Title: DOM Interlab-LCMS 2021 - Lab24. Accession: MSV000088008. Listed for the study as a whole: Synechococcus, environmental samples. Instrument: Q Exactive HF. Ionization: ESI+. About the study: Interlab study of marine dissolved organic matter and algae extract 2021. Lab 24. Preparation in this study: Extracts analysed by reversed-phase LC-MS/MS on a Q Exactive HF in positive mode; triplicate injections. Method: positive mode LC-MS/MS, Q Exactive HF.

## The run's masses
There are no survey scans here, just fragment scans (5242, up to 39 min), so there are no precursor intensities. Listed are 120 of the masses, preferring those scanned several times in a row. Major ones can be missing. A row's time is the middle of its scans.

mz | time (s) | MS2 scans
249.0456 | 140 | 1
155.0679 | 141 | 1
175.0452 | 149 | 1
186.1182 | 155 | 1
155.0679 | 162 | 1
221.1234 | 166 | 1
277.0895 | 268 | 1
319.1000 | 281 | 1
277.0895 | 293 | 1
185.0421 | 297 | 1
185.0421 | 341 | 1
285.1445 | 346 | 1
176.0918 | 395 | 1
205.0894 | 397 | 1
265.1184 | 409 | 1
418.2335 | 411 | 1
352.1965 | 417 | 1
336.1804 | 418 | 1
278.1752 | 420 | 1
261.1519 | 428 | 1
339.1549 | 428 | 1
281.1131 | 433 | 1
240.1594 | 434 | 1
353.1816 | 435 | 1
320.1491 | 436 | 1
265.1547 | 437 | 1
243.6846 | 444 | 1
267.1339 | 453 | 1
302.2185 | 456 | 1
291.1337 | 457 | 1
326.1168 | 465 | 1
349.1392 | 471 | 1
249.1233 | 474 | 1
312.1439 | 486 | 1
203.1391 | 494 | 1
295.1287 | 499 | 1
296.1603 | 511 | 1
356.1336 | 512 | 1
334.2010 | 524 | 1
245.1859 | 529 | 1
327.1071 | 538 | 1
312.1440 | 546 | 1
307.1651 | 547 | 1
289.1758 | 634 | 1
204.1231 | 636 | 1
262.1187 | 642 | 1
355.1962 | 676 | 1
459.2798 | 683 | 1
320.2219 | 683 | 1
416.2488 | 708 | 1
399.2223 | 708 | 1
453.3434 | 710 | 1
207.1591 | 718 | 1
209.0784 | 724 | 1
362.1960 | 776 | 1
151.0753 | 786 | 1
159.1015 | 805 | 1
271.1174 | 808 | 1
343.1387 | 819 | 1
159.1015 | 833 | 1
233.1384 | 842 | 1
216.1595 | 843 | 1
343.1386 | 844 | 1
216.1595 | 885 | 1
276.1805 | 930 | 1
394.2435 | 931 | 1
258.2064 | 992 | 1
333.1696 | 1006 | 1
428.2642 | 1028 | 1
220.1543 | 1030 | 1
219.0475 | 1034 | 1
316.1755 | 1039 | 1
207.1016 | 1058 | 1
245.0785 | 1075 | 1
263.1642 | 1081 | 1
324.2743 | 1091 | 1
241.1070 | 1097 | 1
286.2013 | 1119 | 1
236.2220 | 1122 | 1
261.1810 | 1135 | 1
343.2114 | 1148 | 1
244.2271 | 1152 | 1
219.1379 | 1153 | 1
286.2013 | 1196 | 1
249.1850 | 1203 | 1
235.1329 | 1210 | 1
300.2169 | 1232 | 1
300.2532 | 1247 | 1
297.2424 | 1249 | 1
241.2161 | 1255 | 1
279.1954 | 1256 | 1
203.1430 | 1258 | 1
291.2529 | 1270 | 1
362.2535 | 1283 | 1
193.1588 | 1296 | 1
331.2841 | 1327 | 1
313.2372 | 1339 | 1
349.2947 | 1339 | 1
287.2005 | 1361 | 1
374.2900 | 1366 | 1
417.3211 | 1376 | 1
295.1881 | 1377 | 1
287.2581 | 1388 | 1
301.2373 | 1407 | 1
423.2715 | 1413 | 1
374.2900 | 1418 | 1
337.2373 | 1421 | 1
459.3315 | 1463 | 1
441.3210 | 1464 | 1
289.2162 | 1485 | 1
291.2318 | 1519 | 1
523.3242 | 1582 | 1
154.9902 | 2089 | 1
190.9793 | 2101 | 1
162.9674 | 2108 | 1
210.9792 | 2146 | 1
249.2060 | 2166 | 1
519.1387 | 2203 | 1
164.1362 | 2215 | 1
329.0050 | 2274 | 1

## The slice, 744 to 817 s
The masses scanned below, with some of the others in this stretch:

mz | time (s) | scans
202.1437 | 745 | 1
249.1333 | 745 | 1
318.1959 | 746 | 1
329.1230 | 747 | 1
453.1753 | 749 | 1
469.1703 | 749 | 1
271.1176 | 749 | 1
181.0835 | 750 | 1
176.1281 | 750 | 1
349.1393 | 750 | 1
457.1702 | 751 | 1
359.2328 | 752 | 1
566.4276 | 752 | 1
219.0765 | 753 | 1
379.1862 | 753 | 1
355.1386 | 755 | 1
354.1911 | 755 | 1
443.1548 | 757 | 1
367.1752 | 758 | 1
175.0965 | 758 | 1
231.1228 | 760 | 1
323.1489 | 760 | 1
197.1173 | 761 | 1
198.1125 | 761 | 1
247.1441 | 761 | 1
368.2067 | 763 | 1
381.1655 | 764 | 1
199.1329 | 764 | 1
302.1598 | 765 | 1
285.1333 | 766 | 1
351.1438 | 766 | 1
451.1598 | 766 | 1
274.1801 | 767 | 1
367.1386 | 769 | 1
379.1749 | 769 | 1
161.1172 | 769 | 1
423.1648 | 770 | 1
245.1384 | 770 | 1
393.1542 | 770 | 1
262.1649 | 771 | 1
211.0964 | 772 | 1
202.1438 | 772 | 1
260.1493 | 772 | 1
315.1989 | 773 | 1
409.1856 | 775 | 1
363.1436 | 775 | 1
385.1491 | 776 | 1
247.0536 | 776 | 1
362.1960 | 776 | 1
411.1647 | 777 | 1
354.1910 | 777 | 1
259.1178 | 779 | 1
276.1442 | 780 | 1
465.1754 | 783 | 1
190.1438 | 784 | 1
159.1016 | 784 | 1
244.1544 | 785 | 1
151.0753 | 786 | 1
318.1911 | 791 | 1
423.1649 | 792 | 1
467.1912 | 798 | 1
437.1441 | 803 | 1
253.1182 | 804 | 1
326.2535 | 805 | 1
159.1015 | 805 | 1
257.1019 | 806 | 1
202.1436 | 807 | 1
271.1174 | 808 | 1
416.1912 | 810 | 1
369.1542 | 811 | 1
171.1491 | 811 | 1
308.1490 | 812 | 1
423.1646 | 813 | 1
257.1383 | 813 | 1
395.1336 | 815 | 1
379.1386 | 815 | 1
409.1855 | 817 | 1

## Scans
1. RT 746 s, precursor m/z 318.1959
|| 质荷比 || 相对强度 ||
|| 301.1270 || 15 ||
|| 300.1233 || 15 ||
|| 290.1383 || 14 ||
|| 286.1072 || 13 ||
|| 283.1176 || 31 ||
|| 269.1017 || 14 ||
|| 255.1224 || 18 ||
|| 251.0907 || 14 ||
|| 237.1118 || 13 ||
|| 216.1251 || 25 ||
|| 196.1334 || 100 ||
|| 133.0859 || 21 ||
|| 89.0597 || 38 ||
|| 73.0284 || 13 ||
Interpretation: Reads as calcium adduct ion (CaC14H32NO4+).

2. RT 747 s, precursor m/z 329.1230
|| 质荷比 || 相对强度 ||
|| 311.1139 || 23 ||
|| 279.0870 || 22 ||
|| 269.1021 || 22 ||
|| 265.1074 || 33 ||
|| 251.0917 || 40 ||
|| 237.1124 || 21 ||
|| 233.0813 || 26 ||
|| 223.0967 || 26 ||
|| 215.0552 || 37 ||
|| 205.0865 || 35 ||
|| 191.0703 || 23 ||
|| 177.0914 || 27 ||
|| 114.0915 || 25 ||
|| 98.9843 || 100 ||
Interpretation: Likely formula C15H20O8 ([M+H]+, ion C15H21O8+).
Fragment ions: 177.0914 C11H13O2+ (loss of C4H8O6); 191.0703 C11H11O3+ (loss of C4H10O5); 205.0865 C12H13O3+ (loss of C3H8O5); 215.0552 C9H11O6+ (loss of C6H10O2); 223.0967 C12H15O4+ (loss of C3H6O4); 233.0813 C13H13O4+; 237.1124 C13H17O4+ (loss of C2H4O4); 251.0917 C13H15O5+ (loss of C2H6O3); 265.1074 C14H17O5+ (loss of CH2O2 + H2O); 269.1021 C13H17O6+ (loss of C2H4O2); 279.0870 C14H15O6+

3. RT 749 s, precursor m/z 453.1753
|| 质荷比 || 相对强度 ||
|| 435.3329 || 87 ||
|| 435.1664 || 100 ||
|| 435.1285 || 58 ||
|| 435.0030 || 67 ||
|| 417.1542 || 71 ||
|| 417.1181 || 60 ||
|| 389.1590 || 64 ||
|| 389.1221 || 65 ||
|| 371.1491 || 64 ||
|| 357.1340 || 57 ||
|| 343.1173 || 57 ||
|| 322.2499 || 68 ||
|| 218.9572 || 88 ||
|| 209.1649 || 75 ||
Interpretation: Likely formula C22H28O10 ([M+H]+, ion C22H29O10+).
Fragment ions: 343.1173 C19H19O6+; 357.1340 C20H21O6+; 371.1491 C21H23O6+; 389.1590 C21H25O7+ (loss of CH2O2 + H2O); 417.1542 C22H25O8+ (loss of 2 H2O); 435.1664 C22H27O9+ (loss of H2O)

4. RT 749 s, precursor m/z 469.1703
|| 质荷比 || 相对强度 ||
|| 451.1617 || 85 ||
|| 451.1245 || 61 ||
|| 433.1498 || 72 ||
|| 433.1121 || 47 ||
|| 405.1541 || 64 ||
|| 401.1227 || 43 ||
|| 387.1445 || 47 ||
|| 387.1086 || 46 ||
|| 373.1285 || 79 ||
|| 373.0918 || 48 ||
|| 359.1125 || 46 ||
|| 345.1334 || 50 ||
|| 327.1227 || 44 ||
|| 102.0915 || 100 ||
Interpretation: Likely formula C22H28O11 ([M+H]+, ion C22H29O11+).
Fragment ions: 327.1227 C19H19O5+; 345.1334 C19H21O6+ (loss of C3H8O5); 359.1125 C19H19O7+; 373.0918 C19H17O8+; 373.1285 C20H21O7+; 387.1086 C20H19O8+; 387.1445 C21H23O7+; 401.1227 C21H21O8+; 405.1541 C21H25O8+ (loss of CH2O2 + H2O); 433.1498 C22H25O9+ (loss of 2 H2O)

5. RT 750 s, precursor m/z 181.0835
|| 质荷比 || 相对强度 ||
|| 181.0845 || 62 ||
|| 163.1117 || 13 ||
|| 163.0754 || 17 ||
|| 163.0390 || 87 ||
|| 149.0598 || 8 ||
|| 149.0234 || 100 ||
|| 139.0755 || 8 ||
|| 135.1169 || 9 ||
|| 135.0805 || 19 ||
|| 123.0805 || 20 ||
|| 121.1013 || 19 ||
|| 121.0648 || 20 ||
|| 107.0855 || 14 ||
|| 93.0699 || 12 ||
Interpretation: Ion formula probably C8H14NaO3+. The call may need more than this one scan. Some main peaks are unassigned, so the spectrum may be mixed.

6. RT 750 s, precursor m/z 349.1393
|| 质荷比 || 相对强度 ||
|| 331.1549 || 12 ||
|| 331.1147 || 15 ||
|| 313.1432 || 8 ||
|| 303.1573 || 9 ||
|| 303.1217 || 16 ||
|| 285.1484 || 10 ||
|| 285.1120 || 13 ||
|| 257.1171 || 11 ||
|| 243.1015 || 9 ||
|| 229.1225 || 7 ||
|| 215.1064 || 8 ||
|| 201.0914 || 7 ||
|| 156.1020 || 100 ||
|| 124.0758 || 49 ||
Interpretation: Likely formula C17H20N2O6 ([M+H]+, ion C17H21N2O6+).
Fragment ions: 124.0758 C7H10NO+; 156.1020 C8H14NO2+ (loss of C9H7NO4); 201.0914 C13H13O2+ (loss of C4H8N2O4); 215.1064 C14H15O2+ (loss of C3H6N2O4); 229.1225 C15H17O2+ (loss of C2H4N2O4); 243.1015 C15H15O3+ (loss of C2H6N2O3); 257.1171 C16H17O3+ (loss of CH4N2O3)

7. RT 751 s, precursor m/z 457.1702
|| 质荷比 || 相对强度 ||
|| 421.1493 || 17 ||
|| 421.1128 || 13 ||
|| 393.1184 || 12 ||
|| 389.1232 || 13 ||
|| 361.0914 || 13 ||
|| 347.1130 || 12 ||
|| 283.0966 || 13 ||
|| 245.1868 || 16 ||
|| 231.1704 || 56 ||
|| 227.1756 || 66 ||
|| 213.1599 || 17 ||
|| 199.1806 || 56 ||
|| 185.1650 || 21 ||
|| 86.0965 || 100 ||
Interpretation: Losses from the precursor: 2 H2O to 421.1493. Low-mass fragments fit 86.0965 C5H12N+. Possible markers: 86.0965 (leucine or isoleucine immonium).

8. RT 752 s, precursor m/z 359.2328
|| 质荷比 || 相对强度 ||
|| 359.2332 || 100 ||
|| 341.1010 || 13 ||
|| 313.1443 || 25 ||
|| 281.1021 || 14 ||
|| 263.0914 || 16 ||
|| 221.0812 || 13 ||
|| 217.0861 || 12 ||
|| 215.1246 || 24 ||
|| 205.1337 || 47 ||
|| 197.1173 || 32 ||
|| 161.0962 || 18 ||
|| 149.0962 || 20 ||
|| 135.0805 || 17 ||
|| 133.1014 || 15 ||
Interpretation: Ion formula probably C21H31N2O3+.
Fragment ions: 133.1014 C10H13+; 135.0805 C9H11O+; 149.0962 C10H13O+; 161.0962 C11H13O+ (loss of C10H18N2O2); 197.1173 C11H17O3+ (loss of C10H14N2); 205.1337 C12H17N2O+ (loss of C9H14O2); 217.0861 C13H13O3+ (loss of C8H18N2); 359.2332 C21H31N2O3+ (precursor)

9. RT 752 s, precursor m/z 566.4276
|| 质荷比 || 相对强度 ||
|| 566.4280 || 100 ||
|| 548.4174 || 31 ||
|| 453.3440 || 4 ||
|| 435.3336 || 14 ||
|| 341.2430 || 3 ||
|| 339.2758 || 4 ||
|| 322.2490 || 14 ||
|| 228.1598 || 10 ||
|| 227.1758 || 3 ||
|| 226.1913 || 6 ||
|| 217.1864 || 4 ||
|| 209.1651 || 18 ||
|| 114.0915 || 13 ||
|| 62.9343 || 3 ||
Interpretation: [M+H]+ of C30H55N5O5; best candidate, uncertain: O=C1CCCCCNC(=O)CCCCCNC(=O)CCCCCNC(=O)CCCCCNC(=O)CCCCCN1.
Fragment ions: 114.0915 C6H12NO+; 209.1651 C12H21N2O+; 226.1913 C12H24N3O+; 227.1758 C12H23N2O2+; 228.1598 C12H22NO3+; 322.2490 C18H32N3O2+; 339.2758 C18H35N4O2+; 341.2430 C18H33N2O4+; 435.3336 C24H43N4O3+ (loss of C6H13NO2); 453.3440 C24H45N4O4+ (loss of C6H11NO); 548.4174 C30H54N5O4+ (loss of H2O); 566.4280 C30H56N5O5+ (precursor)
Structure candidates for C30H55N5O5 [M+H]+, most likely first: O=C1CCCCCNC(=O)CCCCCNC(=O)CCCCCNC(=O)CCCCCNC(=O)CCCCCN1, p=57%; other, p=43%

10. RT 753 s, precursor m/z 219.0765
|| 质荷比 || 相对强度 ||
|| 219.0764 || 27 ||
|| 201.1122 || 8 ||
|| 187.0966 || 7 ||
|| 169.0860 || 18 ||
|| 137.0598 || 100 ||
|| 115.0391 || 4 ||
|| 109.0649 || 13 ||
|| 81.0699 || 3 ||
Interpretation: Low-mass fragments fit 169.0860 C9H13O3+, 137.0598 C8H9O2+, 109.0649 C7H9O+.

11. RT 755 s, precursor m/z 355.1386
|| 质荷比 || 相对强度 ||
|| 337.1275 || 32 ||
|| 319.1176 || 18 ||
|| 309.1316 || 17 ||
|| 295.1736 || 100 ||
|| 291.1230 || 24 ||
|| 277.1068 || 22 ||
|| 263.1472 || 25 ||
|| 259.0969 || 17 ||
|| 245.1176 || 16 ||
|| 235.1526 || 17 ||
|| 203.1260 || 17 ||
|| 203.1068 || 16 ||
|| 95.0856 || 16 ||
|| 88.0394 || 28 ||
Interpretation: Likely formula C17H22O8 ([M+H]+, ion C17H23O8+).

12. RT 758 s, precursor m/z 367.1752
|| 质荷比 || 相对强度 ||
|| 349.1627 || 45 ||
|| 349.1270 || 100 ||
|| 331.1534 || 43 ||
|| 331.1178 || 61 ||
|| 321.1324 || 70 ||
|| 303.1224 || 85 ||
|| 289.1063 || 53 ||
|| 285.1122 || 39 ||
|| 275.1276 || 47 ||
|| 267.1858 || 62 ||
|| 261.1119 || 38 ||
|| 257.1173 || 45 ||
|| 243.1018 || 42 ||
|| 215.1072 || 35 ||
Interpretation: Likely formula C19H26O7 ([M+H]+, ion C19H27O7+).
Fragment ions: 215.1072 C14H15O2+ (loss of C5H12O5); 257.1173 C16H17O3+; 261.1119 C15H17O4+ (loss of C4H10O3); 275.1276 C16H19O4+ (loss of C3H8O3); 285.1122 C17H17O4+; 289.1063 C16H17O5+; 303.1224 C17H19O5+; 331.1534 C19H23O5+ (loss of 2 H2O)

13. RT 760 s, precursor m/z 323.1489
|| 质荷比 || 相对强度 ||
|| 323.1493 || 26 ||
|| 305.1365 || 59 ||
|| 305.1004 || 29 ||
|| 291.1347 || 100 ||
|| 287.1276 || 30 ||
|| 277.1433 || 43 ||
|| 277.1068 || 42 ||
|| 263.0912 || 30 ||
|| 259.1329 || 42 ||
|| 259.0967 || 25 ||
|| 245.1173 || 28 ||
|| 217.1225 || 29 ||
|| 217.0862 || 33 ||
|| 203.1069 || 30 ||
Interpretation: Likely formula C17H22O6 ([M+H]+, ion C17H23O6+).
Fragment ions: 203.1069 C13H15O2+ (loss of C4H8O4); 217.0862 C13H13O3+ (loss of C4H10O3); 217.1225 C14H17O2+ (loss of C3H6O4); 245.1173 C15H17O3+ (loss of C2H6O3); 259.0967 C15H15O4+; 259.1329 C16H19O3+ (loss of CH2O2 + H2O); 263.0912 C14H15O5+ (loss of C3H8O); 277.1068 C15H17O5+ (loss of C2H6O); 277.1433 C16H21O4+ (loss of CH2O2); 287.1276 C17H19O4+ (loss of 2 H2O); 323.1493 C17H23O6+ (precursor)

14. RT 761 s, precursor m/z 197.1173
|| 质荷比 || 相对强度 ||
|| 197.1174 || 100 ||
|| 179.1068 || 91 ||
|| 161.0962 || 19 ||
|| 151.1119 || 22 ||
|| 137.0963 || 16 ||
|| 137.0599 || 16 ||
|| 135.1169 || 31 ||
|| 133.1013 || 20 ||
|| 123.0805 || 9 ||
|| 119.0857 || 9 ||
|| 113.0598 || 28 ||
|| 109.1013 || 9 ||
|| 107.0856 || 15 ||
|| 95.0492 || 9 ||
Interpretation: Likely Loliolide, CC1(C)CC(O)CC2(C)OC(=O)C=C12 (C11H16O3, [M+H]+). Class: Benzofurans.
Fragment ions: 95.0492 C6H7O+ (loss of C5H10O2); 107.0856 C8H11+ (loss of C3H6O3); 109.1013 C8H13+ (loss of C3H4O3); 113.0598 C6H9O2+ (loss of C5H8O); 119.0857 C9H11+ (loss of C2H6O3); 123.0805 C8H11O+ (loss of C3H6O2); 133.1013 C10H13+ (loss of CH2O2 + H2O); 135.1169 C10H15+ (loss of CH2O3); 137.0599 C8H9O2+ (loss of C3H8O); 137.0963 C9H13O+ (loss of C2H4O2); 151.1119 C10H15O+ (loss of CH2O2); 161.0962 C11H13O+ (loss of 2 H2O); 179.1068 C11H15O2+ (loss of H2O); 197.1174 C11H17O3+ (precursor)
Structure candidates for C11H16O3 [M+H]+, most likely first: Loliolide, CC1(C)CC(O)CC2(C)OC(=O)C=C12, p=82%; other, p=18%

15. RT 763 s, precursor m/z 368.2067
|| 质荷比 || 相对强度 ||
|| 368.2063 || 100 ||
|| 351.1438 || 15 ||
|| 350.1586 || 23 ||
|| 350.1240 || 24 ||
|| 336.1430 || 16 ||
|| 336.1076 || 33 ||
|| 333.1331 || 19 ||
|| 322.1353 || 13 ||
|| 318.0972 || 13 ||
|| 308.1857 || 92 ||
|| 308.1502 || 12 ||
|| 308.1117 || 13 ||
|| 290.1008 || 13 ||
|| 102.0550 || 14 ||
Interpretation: Likely formula C19H29NO6 ([M+H]+, ion C19H30NO6+).

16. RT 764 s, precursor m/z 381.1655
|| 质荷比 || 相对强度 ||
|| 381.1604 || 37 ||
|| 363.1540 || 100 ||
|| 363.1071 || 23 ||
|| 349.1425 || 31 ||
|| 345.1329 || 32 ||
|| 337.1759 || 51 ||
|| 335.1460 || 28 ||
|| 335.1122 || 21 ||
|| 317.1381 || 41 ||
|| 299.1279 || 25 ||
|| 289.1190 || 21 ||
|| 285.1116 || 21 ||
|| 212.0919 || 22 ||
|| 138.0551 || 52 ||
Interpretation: Ion formula probably C18H25N2O7+.
Fragment ions: 138.0551 C7H8NO2+; 212.0919 C10H14NO4+ (loss of C8H11NO3); 285.1116 C17H17O4+; 289.1190 C15H17N2O4+ (loss of C3H8O3); 335.1122 C17H19O7+ (loss of CH6N2); 337.1759 C17H25N2O5+ (loss of CO2)

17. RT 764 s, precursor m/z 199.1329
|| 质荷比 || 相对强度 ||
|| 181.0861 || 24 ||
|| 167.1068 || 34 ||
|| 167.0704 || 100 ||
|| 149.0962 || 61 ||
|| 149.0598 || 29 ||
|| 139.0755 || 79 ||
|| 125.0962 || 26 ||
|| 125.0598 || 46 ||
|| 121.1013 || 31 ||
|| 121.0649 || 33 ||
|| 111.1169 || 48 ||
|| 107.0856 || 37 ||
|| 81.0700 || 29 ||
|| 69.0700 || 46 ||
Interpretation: Composition C11H19O3+; not identified further.
Fragment ions: 69.0700 C5H9+ (loss of C6H10O3); 81.0700 C6H9+ (loss of C5H10O3); 107.0856 C8H11+ (loss of C3H8O3); 111.1169 C8H15+ (loss of C3H4O3); 121.0649 C8H9O+; 121.1013 C9H13+ (loss of C2H6O3); 125.0598 C7H9O2+ (loss of C4H10O); 125.0962 C8H13O+ (loss of C3H6O2); 139.0755 C8H11O2+ (loss of C3H8O); 149.0962 C10H13O+; 167.1068 C10H15O2+ (loss of CH4O)

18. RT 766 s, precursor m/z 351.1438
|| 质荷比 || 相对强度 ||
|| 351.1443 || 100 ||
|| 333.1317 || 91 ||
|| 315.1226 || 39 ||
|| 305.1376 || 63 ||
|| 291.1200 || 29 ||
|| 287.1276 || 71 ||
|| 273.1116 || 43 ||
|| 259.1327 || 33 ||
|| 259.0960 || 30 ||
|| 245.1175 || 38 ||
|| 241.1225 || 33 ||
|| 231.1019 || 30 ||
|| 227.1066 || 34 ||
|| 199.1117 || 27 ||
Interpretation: Likely formula C18H22O7 ([M+H]+, ion C18H23O7+).
Fragment ions: 199.1117 C14H15O+ (loss of C4H8O6); 227.1066 C15H15O2+ (loss of C3H8O5); 231.1019 C14H15O3+ (loss of C4H8O4); 241.1225 C16H17O2+ (loss of C2H6O5); 245.1175 C15H17O3+ (loss of C3H6O4); 259.0960 C15H15O4+ (loss of C3H8O3); 259.1327 C16H19O3+ (loss of C2H4O4); 273.1116 C16H17O4+ (loss of C2H6O3); 287.1276 C17H19O4+ (loss of CH2O2 + H2O); 305.1376 C17H21O5+ (loss of CH2O2); 315.1226 C18H19O5+ (loss of 2 H2O); 351.1443 C18H23O7+ (precursor)

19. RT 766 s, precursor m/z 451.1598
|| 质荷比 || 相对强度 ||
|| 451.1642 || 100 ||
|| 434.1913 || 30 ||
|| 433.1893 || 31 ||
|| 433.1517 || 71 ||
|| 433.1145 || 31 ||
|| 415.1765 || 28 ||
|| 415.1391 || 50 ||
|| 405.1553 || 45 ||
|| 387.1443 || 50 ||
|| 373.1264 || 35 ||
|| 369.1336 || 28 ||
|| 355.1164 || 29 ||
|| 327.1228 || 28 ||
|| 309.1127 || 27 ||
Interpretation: Losses from the precursor: 2 H2O to 415.1391, CH2O2 to 405.1553, CH2O2 + H2O to 387.1443.

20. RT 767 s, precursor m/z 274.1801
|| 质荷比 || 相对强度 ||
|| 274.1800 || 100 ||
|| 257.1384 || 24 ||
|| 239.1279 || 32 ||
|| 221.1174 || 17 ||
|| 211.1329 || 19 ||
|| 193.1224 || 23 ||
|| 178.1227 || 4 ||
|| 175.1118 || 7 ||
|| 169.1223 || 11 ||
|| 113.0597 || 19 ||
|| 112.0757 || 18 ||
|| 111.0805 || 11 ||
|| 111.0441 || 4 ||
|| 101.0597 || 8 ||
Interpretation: Ion formula probably C17H24NO2+.
Fragment ions: 101.0597 C5H9O2+ (loss of C12H15N); 111.0441 C6H7O2+ (loss of C11H17N); 111.0805 C7H11O+ (loss of C10H13NO); 112.0757 C6H10NO+ (loss of C11H14O); 113.0597 C6H9O2+ (loss of C11H15N); 169.1223 C10H17O2+ (loss of C7H7N); 175.1118 C12H15O+ (loss of C5H9NO); 178.1227 C11H16NO+ (loss of C6H8O); 193.1224 C12H17O2+ (loss of C5H7N); 274.1800 C17H24NO2+ (precursor)

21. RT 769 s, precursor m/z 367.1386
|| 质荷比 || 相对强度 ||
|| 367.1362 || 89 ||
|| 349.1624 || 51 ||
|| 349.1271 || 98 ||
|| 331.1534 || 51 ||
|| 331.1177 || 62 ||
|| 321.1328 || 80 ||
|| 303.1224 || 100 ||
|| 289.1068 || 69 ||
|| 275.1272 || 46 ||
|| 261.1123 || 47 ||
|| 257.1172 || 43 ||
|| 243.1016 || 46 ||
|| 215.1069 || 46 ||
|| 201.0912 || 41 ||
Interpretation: Losses from the precursor: H2O to 349.1271, 2 H2O to 331.1177, CH2O2 to 321.1328, CH2O2 + H2O to 303.1224.

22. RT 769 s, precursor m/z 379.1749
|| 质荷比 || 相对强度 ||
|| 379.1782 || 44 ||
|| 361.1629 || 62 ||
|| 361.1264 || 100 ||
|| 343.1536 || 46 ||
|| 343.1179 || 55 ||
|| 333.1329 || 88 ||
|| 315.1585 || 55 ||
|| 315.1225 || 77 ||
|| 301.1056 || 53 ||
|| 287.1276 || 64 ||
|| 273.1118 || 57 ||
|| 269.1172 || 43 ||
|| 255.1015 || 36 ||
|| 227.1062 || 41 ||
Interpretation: Likely formula C20H26O7 ([M+H]+, ion C20H27O7+).
Fragment ions: 227.1062 C15H15O2+ (loss of C5H12O5); 269.1172 C17H17O3+; 273.1118 C16H17O4+ (loss of C4H10O3); 287.1276 C17H19O4+ (loss of C3H8O3); 315.1225 C18H19O5+; 315.1585 C19H23O4+ (loss of CH2O2 + H2O); 333.1329 C18H21O6+ (loss of C2H6O); 343.1536 C20H23O5+ (loss of 2 H2O); 379.1782 C20H27O7+ (precursor)

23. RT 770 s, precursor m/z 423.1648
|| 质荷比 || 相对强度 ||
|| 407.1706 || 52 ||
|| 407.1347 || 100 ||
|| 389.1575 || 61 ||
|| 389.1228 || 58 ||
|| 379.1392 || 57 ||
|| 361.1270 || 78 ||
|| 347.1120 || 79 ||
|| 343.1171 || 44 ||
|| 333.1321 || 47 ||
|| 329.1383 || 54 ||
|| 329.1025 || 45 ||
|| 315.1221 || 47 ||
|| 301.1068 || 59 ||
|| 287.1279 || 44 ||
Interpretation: Ion formula probably C21H27O9+.
Fragment ions: 287.1279 C17H19O4+ (loss of C4H8O5); 301.1068 C17H17O5+ (loss of C4H10O4); 315.1221 C18H19O5+ (loss of C3H8O4); 329.1025 C18H17O6+; 329.1383 C19H21O5+ (loss of C2H6O4); 343.1171 C19H19O6+; 347.1120 C18H19O7+ (loss of C3H8O2); 379.1392 C19H23O8+ (loss of C2H4O); 389.1228 C20H21O8+; 407.1347 C20H23O9+ (loss of CH4)

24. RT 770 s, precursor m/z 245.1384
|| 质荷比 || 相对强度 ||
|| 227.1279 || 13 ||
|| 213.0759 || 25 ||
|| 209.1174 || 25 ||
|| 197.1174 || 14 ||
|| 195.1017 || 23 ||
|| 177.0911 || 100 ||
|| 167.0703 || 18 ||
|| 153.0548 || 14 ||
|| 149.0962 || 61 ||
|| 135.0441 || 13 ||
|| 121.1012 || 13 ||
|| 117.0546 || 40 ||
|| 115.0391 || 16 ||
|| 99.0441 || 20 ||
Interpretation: Likely formula C12H20O5 ([M+H]+, ion C12H21O5+).
Fragment ions: 99.0441 C5H7O2+ (loss of C7H14O3); 115.0391 C5H7O3+ (loss of C7H14O2); 117.0546 C5H9O3+ (loss of C7H12O2); 121.1012 C9H13+ (loss of C3H8O5); 149.0962 C10H13O+; 167.0703 C9H11O3+; 177.0911 C11H13O2+; 195.1017 C11H15O3+; 197.1174 C11H17O3+ (loss of CH4O2); 209.1174 C12H17O3+ (loss of 2 H2O); 227.1279 C12H19O4+ (loss of H2O)

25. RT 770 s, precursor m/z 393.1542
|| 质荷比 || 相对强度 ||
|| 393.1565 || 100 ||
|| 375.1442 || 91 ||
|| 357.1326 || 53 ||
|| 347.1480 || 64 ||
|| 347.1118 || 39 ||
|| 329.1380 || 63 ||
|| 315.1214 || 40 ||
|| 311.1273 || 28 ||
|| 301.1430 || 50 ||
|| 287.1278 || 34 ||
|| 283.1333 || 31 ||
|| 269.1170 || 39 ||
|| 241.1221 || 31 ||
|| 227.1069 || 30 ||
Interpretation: Likely formula C20H24O8 ([M+H]+, ion C20H25O8+).
Fragment ions: 227.1069 C15H15O2+ (loss of C5H10O6); 241.1221 C16H17O2+ (loss of C4H8O6); 269.1170 C17H17O3+ (loss of C3H8O5); 283.1333 C18H19O3+ (loss of C2H6O5); 287.1278 C17H19O4+ (loss of C3H6O4); 301.1430 C18H21O4+ (loss of C2H4O4); 311.1273 C19H19O4+; 329.1380 C19H21O5+ (loss of CH2O2 + H2O); 347.1118 C18H19O7+ (loss of C2H6O); 357.1326 C20H21O6+ (loss of 2 H2O); 375.1442 C20H23O7+ (loss of H2O); 393.1565 C20H25O8+ (precursor)

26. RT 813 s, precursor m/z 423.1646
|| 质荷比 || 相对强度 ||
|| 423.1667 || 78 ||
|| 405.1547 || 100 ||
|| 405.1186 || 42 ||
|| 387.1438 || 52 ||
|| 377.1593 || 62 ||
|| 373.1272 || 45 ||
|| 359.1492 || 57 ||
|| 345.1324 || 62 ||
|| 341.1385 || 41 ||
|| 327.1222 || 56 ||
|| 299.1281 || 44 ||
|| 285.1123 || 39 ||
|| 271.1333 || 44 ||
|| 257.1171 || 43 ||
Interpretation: Likely formula C21H26O9 ([M+H]+, ion C21H27O9+).
Fragment ions: 257.1171 C16H17O3+ (loss of C5H10O6); 271.1333 C17H19O3+ (loss of C4H8O6); 285.1123 C17H17O4+ (loss of C4H10O5); 299.1281 C18H19O4+ (loss of C3H8O5); 327.1222 C19H19O5+; 341.1385 C20H21O5+; 359.1492 C20H23O6+ (loss of CH2O2 + H2O); 377.1593 C20H25O7+ (loss of CH2O2); 387.1438 C21H23O7+ (loss of 2 H2O); 405.1547 C21H25O8+ (loss of H2O); 423.1667 C21H27O9+ (precursor)

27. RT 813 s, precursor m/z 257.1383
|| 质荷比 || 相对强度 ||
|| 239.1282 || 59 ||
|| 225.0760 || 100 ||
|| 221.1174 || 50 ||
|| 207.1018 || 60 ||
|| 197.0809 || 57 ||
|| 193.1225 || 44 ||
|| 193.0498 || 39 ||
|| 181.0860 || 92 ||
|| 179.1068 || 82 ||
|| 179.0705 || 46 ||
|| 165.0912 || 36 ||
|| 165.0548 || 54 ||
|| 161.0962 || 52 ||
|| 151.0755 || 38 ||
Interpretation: Likely formula C13H20O5 ([M+H]+, ion C13H21O5+).
Fragment ions: 151.0755 C9H11O2+ (loss of C4H10O3); 161.0962 C11H13O+; 165.0912 C10H13O2+ (loss of C3H8O3); 179.0705 C10H11O3+; 179.1068 C11H15O2+ (loss of C2H6O3); 181.0860 C10H13O3+ (loss of C3H8O2); 193.1225 C12H17O2+ (loss of CH2O2 + H2O); 197.0809 C10H13O4+ (loss of C3H8O); 207.1018 C12H15O3+; 221.1174 C13H17O3+ (loss of 2 H2O); 239.1282 C13H19O4+ (loss of H2O)

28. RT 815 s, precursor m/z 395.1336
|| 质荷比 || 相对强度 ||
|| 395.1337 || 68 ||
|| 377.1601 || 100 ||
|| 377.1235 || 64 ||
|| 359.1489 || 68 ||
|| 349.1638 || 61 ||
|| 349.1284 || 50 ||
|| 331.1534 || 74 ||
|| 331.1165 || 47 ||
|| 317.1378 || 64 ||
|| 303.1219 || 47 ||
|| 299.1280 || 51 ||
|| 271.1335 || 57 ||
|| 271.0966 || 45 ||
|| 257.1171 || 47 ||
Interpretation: Likely formula C19H22O9 ([M+H]+, ion C19H23O9+).
Fragment ions: 257.1171 C16H17O3+ (loss of C3H6O6); 271.0966 C16H15O4+ (loss of C3H8O5); 271.1335 C17H19O3+ (loss of C2H4O6); 299.1280 C18H19O4+ (loss of CH4O5); 303.1219 C17H19O5+ (loss of C2H4O4); 317.1378 C18H21O5+ (loss of CH2O4); 349.1284 C18H21O7+ (loss of CH2O2); 377.1235 C19H21O8+ (loss of H2O); 395.1337 C19H23O9+ (precursor)

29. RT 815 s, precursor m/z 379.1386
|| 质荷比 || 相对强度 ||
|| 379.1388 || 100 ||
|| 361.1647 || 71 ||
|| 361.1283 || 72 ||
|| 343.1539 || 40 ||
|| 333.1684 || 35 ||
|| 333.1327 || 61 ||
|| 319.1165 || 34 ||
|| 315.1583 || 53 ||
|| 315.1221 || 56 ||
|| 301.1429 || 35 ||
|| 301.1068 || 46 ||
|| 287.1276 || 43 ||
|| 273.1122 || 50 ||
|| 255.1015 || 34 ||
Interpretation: Likely formula C19H22O8 ([M+H]+, ion C19H23O8+).
Fragment ions: 255.1015 C16H15O3+ (loss of C3H8O5); 273.1122 C16H17O4+ (loss of C3H6O4); 287.1276 C17H19O4+ (loss of C2H4O4); 301.1068 C17H17O5+ (loss of C2H6O3); 301.1429 C18H21O4+ (loss of CH2O4); 315.1221 C18H19O5+ (loss of CH2O2 + H2O); 333.1327 C18H21O6+ (loss of CH2O2); 361.1283 C19H21O7+ (loss of H2O); 379.1388 C19H23O8+ (precursor)

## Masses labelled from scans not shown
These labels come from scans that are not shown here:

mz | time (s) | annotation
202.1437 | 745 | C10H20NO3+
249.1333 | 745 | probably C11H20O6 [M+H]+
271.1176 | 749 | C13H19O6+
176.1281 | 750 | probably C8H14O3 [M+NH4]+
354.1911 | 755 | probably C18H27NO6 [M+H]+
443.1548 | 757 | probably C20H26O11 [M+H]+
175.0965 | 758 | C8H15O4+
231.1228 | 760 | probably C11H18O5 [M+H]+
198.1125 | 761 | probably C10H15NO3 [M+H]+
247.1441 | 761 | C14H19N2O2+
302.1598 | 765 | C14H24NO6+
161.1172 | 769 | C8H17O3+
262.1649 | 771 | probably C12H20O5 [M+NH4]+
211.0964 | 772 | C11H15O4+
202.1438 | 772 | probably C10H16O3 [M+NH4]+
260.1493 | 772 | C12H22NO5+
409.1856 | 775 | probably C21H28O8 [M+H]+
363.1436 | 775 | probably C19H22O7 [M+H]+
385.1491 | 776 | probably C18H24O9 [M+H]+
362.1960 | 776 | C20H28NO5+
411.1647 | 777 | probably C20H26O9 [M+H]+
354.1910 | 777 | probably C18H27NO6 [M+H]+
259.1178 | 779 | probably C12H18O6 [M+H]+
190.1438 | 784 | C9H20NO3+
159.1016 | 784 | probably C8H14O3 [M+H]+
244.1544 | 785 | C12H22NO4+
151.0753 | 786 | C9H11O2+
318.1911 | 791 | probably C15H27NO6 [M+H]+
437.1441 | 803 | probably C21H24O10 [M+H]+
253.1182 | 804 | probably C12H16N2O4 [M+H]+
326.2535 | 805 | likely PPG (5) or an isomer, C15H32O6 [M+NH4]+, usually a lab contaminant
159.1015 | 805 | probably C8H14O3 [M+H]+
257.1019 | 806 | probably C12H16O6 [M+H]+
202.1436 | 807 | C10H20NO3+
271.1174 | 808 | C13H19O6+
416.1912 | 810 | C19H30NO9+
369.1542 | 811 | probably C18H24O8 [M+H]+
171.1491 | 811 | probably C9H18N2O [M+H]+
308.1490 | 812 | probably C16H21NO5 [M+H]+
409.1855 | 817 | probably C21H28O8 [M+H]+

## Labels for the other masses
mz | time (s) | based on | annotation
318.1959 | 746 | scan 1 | probably a calcium adduct ion
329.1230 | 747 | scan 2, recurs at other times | probably C15H20O8 [M+H]+ (perhaps background, or a peak's tail)
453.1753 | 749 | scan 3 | probably C22H28O10 [M+H]+
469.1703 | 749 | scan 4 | probably C22H28O11 [M+H]+
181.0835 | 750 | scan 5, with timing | probably [M+Na]+ of the molecule that gives 176.1281 (C8H14O3)
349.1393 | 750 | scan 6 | probably C17H20N2O6 [M+H]+
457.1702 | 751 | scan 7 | unknown
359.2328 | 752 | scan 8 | tentatively C21H31N2O3+
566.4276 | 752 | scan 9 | tentatively O=C1CCCCCNC(=O)CCCCCNC(=O)CCCCCNC(=O)CCCCCNC(=O)CCCCCN1, C30H55N5O5 [M+H]+, usually a lab contaminant
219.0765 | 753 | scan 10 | unknown
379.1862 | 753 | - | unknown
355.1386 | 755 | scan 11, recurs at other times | probably C17H22O8 [M+H]+ (perhaps background, or a peak's tail)
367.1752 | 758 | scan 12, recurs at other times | probably C19H26O7 [M+H]+ (perhaps background, or a peak's tail)
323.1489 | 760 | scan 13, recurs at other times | probably C17H22O6 [M+H]+ (perhaps background, or a peak's tail)
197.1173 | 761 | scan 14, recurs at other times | likely Loliolide, C11H16O3 [M+H]+ (perhaps background, or a peak's tail)
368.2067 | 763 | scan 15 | probably C19H29NO6 [M+H]+
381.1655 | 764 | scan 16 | tentatively C18H25N2O7+
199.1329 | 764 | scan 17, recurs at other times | C11H19O3+ (perhaps background, or a peak's tail)
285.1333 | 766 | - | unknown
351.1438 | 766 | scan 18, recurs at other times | probably C18H22O7 [M+H]+ (perhaps background, or a peak's tail)
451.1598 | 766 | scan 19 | unknown
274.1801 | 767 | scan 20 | tentatively C17H24NO2+
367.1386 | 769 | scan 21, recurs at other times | unknown (perhaps background, or a peak's tail)
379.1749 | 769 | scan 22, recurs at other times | probably C20H26O7 [M+H]+ (perhaps background, or a peak's tail)
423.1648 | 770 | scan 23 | tentatively C21H27O9+
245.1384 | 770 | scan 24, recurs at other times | probably C12H20O5 [M+H]+ (perhaps background, or a peak's tail)
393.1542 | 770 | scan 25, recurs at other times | probably C20H24O8 [M+H]+ (perhaps background, or a peak's tail)
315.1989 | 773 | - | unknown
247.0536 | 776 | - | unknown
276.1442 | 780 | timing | probably [M+NH4]+ of the molecule that gives 259.1178 (C12H18O6)
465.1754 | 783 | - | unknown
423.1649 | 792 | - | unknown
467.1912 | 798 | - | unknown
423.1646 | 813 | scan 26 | probably C21H26O9 [M+H]+
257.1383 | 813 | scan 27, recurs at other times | probably C13H20O5 [M+H]+ (perhaps background, or a peak's tail)
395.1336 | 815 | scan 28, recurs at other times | probably C19H22O9 [M+H]+ (perhaps background, or a peak's tail)
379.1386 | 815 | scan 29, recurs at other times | probably C19H22O8 [M+H]+ (perhaps background, or a peak's tail)

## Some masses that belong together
- At 750 s, 2 masses probably come from one molecule, C8H14O3: 176.1281 [M+NH4]+ and 181.0835 [M+Na]+.
- At 779 s, 2 masses probably come from one molecule, C12H18O6: 259.1178 [M+H]+ and 276.1442 [M+NH4]+.